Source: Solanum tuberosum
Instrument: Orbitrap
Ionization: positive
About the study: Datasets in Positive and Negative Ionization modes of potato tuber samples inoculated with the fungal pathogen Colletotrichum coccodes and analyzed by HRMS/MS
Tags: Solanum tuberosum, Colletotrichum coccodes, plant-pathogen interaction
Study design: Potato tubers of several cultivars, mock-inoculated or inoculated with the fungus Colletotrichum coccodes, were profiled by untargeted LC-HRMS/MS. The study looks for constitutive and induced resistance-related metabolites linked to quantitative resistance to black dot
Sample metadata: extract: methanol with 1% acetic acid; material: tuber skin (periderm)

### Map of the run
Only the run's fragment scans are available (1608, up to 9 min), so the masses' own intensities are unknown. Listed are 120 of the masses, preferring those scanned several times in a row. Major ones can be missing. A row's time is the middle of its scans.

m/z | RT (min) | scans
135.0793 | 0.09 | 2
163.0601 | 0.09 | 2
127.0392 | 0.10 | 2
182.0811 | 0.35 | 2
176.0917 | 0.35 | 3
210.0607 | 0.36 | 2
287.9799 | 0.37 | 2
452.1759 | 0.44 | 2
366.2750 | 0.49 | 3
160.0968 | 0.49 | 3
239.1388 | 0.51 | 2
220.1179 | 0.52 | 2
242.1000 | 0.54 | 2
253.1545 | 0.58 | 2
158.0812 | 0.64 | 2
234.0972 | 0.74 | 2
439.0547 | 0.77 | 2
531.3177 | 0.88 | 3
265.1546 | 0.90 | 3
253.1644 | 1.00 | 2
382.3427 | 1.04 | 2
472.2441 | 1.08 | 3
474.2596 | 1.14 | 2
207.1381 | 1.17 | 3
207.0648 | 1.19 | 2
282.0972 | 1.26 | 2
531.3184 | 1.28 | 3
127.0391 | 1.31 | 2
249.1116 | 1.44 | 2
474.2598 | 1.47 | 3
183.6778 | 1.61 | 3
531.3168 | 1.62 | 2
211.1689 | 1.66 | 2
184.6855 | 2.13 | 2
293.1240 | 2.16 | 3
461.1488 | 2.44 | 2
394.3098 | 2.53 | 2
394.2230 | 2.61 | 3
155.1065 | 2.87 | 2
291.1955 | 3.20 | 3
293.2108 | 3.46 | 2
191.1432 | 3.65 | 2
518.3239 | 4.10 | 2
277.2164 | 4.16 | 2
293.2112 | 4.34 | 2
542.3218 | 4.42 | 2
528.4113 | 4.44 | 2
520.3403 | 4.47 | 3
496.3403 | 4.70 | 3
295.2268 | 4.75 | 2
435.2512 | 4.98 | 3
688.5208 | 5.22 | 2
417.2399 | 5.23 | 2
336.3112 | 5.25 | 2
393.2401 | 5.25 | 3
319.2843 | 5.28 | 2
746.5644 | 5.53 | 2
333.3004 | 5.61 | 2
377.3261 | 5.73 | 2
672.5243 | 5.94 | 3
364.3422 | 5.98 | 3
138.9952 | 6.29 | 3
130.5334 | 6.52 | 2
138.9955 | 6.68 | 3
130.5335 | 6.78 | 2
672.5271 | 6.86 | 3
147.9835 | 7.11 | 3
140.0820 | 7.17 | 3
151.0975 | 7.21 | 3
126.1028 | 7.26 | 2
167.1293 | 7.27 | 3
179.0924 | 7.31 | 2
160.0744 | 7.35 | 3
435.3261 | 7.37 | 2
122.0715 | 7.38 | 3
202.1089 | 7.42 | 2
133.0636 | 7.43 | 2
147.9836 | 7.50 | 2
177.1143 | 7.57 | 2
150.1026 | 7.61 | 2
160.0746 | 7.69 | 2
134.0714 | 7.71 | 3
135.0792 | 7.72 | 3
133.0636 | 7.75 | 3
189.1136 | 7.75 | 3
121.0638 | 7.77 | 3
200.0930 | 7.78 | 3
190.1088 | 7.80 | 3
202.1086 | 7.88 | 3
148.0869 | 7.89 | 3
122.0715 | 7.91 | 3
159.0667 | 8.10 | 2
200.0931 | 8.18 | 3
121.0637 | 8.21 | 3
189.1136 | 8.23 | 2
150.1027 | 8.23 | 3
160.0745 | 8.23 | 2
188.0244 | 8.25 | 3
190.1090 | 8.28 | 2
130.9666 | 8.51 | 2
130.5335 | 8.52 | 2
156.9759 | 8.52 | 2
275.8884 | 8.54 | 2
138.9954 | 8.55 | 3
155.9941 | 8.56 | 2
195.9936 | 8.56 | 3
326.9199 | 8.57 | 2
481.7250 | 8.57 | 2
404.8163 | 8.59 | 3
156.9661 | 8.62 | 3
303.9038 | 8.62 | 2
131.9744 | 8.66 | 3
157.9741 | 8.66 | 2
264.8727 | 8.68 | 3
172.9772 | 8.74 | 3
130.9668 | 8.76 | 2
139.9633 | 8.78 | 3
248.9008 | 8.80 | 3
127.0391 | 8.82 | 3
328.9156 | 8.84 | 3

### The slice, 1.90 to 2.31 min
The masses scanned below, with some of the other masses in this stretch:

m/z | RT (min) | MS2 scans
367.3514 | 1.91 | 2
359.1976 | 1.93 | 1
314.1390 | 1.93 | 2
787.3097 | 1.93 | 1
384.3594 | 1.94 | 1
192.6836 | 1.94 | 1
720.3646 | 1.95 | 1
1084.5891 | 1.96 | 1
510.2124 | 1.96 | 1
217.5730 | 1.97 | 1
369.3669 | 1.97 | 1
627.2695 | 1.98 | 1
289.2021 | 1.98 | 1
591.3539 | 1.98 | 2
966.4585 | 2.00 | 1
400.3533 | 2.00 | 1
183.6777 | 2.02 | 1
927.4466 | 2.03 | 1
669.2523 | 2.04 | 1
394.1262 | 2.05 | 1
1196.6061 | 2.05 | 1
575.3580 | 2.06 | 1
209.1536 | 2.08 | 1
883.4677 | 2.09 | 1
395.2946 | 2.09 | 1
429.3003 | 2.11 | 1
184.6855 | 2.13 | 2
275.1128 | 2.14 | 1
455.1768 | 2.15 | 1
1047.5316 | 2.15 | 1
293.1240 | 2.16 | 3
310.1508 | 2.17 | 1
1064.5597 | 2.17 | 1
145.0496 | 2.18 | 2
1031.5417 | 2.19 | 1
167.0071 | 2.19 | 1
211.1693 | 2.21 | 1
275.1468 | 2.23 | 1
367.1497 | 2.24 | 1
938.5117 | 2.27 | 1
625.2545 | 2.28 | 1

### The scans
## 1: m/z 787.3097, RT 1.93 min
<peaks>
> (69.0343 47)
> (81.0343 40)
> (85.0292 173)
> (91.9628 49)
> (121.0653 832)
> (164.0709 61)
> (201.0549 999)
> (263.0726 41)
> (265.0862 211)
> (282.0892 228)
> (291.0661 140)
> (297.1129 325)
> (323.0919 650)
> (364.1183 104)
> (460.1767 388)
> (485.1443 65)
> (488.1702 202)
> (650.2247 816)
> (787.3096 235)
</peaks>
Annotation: Ion C42H47N2O13+, likely [M+H]+ of C42H46N2O13; structure open.

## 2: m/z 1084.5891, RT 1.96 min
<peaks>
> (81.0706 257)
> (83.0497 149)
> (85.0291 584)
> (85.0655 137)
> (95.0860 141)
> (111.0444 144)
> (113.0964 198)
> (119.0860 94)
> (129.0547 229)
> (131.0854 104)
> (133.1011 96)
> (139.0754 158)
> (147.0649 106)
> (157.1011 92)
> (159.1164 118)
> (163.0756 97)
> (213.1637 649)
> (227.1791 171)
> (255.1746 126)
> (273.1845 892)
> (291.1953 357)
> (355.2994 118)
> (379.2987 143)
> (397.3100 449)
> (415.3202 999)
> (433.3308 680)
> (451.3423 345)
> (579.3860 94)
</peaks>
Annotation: Ion C51H90NO23+, likely [M+NH4]+ of C51H86O23; structure open.

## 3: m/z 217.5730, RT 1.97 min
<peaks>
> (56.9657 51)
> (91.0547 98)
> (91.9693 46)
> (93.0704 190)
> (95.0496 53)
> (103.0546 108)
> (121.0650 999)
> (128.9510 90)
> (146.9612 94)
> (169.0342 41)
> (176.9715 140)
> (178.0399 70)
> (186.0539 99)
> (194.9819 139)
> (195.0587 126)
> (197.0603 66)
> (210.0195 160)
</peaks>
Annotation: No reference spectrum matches. No formula scored well.

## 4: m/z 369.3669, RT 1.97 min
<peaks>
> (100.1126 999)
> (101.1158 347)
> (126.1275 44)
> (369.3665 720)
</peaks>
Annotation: Tentative composition C22H46N3O+. What was isolated is the M+1 isotope of that ion.

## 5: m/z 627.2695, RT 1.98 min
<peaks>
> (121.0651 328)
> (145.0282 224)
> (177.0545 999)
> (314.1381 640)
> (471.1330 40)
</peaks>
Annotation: The ion is C36H39N2O8+.

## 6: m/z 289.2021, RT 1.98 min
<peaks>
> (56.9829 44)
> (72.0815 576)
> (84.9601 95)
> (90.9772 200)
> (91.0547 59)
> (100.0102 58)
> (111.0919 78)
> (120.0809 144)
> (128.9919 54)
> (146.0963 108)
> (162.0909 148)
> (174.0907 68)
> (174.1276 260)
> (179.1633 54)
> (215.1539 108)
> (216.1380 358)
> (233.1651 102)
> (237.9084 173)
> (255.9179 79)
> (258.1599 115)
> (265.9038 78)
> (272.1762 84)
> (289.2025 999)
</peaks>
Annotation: Level 4: C16H24N4O | [M+H]+.

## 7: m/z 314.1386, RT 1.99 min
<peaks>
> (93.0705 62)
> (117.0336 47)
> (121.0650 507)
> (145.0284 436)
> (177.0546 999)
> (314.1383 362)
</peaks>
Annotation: feruloyltyramine, C18H19NO4, [M+H]+, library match (level 2). SMILES COc1cc(C=CC(=O)NCCc2ccc(O)cc2)ccc1O

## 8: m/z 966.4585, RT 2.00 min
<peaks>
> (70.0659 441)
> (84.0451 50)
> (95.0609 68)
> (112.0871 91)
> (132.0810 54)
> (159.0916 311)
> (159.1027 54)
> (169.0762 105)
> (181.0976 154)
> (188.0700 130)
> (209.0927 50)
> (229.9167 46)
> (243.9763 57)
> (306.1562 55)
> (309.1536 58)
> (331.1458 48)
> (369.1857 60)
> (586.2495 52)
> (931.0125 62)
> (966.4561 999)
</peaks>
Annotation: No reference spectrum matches. No formula scored well. Small ions: 159.0916 C10H11N2+, 132.0810 C9H10N+, 112.0871 C5H10N3+, 95.0609 C5H7N2+, 70.0659 C4H8N+. Commonly read as 159.0916 (tryptophan immonium), 70.0659 (proline immonium), though other structures fit.

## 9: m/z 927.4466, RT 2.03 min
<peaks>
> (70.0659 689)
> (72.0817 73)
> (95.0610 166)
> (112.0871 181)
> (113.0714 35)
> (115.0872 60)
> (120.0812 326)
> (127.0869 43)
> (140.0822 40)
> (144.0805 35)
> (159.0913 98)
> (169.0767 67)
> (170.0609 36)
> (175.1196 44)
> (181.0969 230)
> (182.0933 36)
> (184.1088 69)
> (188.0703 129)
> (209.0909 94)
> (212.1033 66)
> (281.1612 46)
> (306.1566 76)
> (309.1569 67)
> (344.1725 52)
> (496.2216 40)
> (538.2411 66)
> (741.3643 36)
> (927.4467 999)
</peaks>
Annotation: Tentative composition C45H59N12O10+.

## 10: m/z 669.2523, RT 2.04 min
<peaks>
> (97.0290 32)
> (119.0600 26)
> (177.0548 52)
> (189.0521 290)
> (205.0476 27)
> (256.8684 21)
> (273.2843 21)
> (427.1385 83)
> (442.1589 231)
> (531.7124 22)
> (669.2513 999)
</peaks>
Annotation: Ion C33H42NaO13+, likely [M+Na]+ of C33H42O13; structure open.
Structure candidates for C33H42O13 [M+Na]+, most likely first: COc1cc(CC2COC(c3cc(OC)c(OC(CO)C(O)c4cc(OC)c(O)c(OC)c4)c(OC)c3)C2CO)cc(OC)c1O (in silico): 13% | none of these: 87%

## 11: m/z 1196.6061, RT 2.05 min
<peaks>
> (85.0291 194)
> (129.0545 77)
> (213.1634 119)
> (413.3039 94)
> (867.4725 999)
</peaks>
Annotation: Ion C56H94NO26+, likely [M+NH4]+ of C56H90O26; structure open.

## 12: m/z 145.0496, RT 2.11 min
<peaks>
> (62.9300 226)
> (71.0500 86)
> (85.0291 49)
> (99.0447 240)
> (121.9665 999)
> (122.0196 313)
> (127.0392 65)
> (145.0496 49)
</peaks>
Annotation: The ion is C6H9O4+. Some main peaks are unassigned, so the spectrum may be mixed.

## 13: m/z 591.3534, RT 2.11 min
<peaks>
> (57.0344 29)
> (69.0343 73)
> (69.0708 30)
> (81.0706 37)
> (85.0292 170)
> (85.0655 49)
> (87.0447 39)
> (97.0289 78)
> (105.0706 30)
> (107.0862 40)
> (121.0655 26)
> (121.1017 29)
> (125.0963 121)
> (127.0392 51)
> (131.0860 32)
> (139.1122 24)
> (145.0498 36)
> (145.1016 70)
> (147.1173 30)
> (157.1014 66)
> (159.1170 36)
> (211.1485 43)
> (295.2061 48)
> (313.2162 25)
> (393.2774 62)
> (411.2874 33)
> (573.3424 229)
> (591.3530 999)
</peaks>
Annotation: Ion C33H51O9+, likely [M+H]+ of C33H50O9; structure open.

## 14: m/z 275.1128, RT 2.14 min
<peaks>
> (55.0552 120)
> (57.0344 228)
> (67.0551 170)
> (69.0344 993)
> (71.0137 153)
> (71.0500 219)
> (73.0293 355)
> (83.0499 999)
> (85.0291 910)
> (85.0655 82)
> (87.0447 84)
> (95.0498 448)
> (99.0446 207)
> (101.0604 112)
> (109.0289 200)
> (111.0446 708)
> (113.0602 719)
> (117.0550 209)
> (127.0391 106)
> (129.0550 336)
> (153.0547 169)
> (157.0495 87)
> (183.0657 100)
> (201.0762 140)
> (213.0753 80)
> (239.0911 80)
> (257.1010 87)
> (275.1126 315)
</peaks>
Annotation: Tentative composition C12H19O7+.

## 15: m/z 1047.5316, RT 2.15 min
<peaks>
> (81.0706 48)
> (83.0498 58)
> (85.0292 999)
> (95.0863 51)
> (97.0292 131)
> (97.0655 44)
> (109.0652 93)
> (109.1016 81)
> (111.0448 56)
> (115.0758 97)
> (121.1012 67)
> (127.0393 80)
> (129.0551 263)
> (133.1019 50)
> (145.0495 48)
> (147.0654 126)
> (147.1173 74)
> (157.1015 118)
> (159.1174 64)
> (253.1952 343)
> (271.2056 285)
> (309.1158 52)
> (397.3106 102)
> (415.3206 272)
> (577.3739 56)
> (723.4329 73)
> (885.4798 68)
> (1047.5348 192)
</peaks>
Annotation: Ion C51H83O22+, likely [M+H-H2O]+ of C51H84O23; structure open. Likely class: Steroids and steroid derivatives.
Structure candidates for C51H84O23 [M+H-H2O]+, most likely first: CC(CCC1(O)OC2CC3C4CC=C5CC(OC6OC(COC7OC(CO)C(O)C(O)C7O)C(O)C(O)C6OC6OC(C)C(O)C(O)C6O)CCC5(C)C4CCC3(C)C2C1C)COC1OC(CO)C(O)C(O)C1O: 7% | Protodeltonin, CC(CCC1(O)OC2CC3C4CC=C5CC(OC6OC(CO)C(OC7OC(CO)C(O)C(O)C7O)C(O)C6OC6OC(C)C(O)C(O)C6O)CCC5(C)C4CCC3(C)C2C1C)COC1OC(CO)C(O)C(O)C1O: 4% | none of these: 89%

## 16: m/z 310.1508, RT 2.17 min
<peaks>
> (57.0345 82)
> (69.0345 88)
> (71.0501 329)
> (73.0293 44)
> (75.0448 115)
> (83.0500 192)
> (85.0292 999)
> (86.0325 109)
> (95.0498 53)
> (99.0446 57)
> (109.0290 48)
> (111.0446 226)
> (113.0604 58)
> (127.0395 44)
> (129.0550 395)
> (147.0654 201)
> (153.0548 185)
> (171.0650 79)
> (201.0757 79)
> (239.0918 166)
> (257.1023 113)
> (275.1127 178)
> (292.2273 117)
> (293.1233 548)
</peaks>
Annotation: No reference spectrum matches. Ranked ion formulas (unconfirmed): C12H24NO8+ 0.60. If right, neutral C12H20O8, [M+NH4]+. Small ions: 147.0654 C6H11O4+, 129.0550 C6H9O3+, 113.0604 C6H9O2+, 85.0292 C4H5O2+, 75.0448 C3H7O2+.

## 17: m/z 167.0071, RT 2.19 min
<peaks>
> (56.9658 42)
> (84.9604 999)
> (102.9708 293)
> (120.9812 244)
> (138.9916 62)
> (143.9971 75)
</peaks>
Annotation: Likely inorganic or metal-containing ion.

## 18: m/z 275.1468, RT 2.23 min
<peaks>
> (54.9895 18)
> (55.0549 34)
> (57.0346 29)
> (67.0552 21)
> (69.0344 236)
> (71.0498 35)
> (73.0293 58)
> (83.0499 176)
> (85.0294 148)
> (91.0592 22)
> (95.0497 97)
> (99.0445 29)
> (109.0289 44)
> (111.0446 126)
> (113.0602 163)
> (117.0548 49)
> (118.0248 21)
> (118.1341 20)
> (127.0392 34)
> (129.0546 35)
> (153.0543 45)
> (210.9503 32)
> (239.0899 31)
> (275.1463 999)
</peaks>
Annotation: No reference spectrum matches. No formula scored well. Small ions: 118.1341 C5H16N3+, 95.0497 C6H7O+, 83.0499 C5H7O+, 71.0498 C4H7O+, 55.0549 C4H7+.

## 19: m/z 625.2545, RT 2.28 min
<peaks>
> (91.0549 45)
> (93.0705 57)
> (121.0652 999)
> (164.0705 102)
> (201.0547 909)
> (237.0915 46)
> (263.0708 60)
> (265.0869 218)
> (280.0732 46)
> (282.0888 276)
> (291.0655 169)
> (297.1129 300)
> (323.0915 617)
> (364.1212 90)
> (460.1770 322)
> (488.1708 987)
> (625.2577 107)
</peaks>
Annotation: [M+H]+ of C36H36N2O8; a weak lead is Cannabisin D, COc1cc(C2c3cc(O)c(OC)cc3C=C(C(=O)NCCc3ccc(O)cc3)C2C(=O)NCCc2ccc(O)cc2)ccc1O or something close to it.
Structure candidates for C36H36N2O8 [M+H]+, most likely first: Cannabisin D, COc1cc(C2c3cc(O)c(OC)cc3C=C(C(=O)NCCc3ccc(O)cc3)C2C(=O)NCCc2ccc(O)cc2)ccc1O: 32% | COc1cc(C2c3cc(O)c(OC)cc3C(=CC(=O)NCCc3ccc(O)cc3)C2C(=O)NCCc2ccc(O)cc2)ccc1O: 8% | Grossamide or its isomer, COc1cc(C2Oc3c(OC)cc(C=CC(=O)NCCc4ccc(O)cc4)cc3C2C(=O)NCCc2ccc(O)cc2)ccc1O: 6% | Heliotropamide, COc1cc(C=C2C(=O)N(CCc3ccc(O)cc3)C(c3ccc(O)c(OC)c3)C2C(=O)NCCc2ccc(O)cc2)ccc1O: 3% | COc1cc(C=C(C(=O)NCCc2ccc(O)cc2)C(=Cc2ccc(O)c(OC)c2)C(=O)NCCc2ccc(O)cc2)ccc1O: 3% | none of these: 48%

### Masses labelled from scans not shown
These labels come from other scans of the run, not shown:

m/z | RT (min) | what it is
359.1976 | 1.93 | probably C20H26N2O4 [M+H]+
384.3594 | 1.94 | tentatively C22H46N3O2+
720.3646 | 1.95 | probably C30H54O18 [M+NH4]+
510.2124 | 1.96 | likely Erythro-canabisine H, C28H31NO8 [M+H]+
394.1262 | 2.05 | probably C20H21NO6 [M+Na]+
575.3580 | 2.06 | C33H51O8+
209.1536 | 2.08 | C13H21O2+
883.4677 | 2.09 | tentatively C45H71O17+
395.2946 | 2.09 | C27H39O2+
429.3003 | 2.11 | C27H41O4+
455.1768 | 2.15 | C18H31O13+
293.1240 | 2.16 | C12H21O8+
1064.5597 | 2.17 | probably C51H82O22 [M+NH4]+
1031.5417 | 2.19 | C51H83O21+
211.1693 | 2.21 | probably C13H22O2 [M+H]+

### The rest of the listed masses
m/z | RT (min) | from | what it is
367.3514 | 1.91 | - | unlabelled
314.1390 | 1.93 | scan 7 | putatively feruloyltyramine, C18H19NO4 [M+H]+
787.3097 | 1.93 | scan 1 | probably C42H46N2O13 [M+H]+
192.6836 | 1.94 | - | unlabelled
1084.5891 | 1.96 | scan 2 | probably C51H86O23 [M+NH4]+
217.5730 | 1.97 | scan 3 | unlabelled
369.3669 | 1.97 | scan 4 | perhaps an isotope peak of C22H46N3O+
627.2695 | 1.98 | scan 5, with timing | probably [2M+H]+ of the molecule that gives 314.1390 (putatively feruloyltyramine)
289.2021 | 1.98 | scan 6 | probably C16H24N4O [M+H]+
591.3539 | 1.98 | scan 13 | probably C33H50O9 [M+H]+
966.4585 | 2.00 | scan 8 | unlabelled
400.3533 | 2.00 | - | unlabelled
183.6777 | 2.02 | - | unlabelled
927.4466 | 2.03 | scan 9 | tentatively C45H59N12O10+
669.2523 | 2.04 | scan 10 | probably C33H42O13 [M+Na]+
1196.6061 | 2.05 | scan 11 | probably C56H90O26 [M+NH4]+
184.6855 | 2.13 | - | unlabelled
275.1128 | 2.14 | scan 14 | tentatively C12H19O7+
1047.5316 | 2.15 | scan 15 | probably C51H84O23 [M+H-H2O]+
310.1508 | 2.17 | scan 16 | unlabelled
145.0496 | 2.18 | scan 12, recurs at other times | probably C6H9O4+ (the spectrum may be mixed) (perhaps background, or a peak's tail)
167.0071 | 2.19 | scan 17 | probably an inorganic or metal-containing ion
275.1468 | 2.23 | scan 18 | unlabelled
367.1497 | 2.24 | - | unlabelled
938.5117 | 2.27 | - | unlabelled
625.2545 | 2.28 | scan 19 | tentatively Cannabisin D or an isomer, C36H36N2O8 [M+H]+

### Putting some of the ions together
- At 1.93 min, 2 masses probably come from one molecule, putatively feruloyltyramine (C18H19NO4): 314.1390 [M+H]+ and 627.2695 [2M+H]+.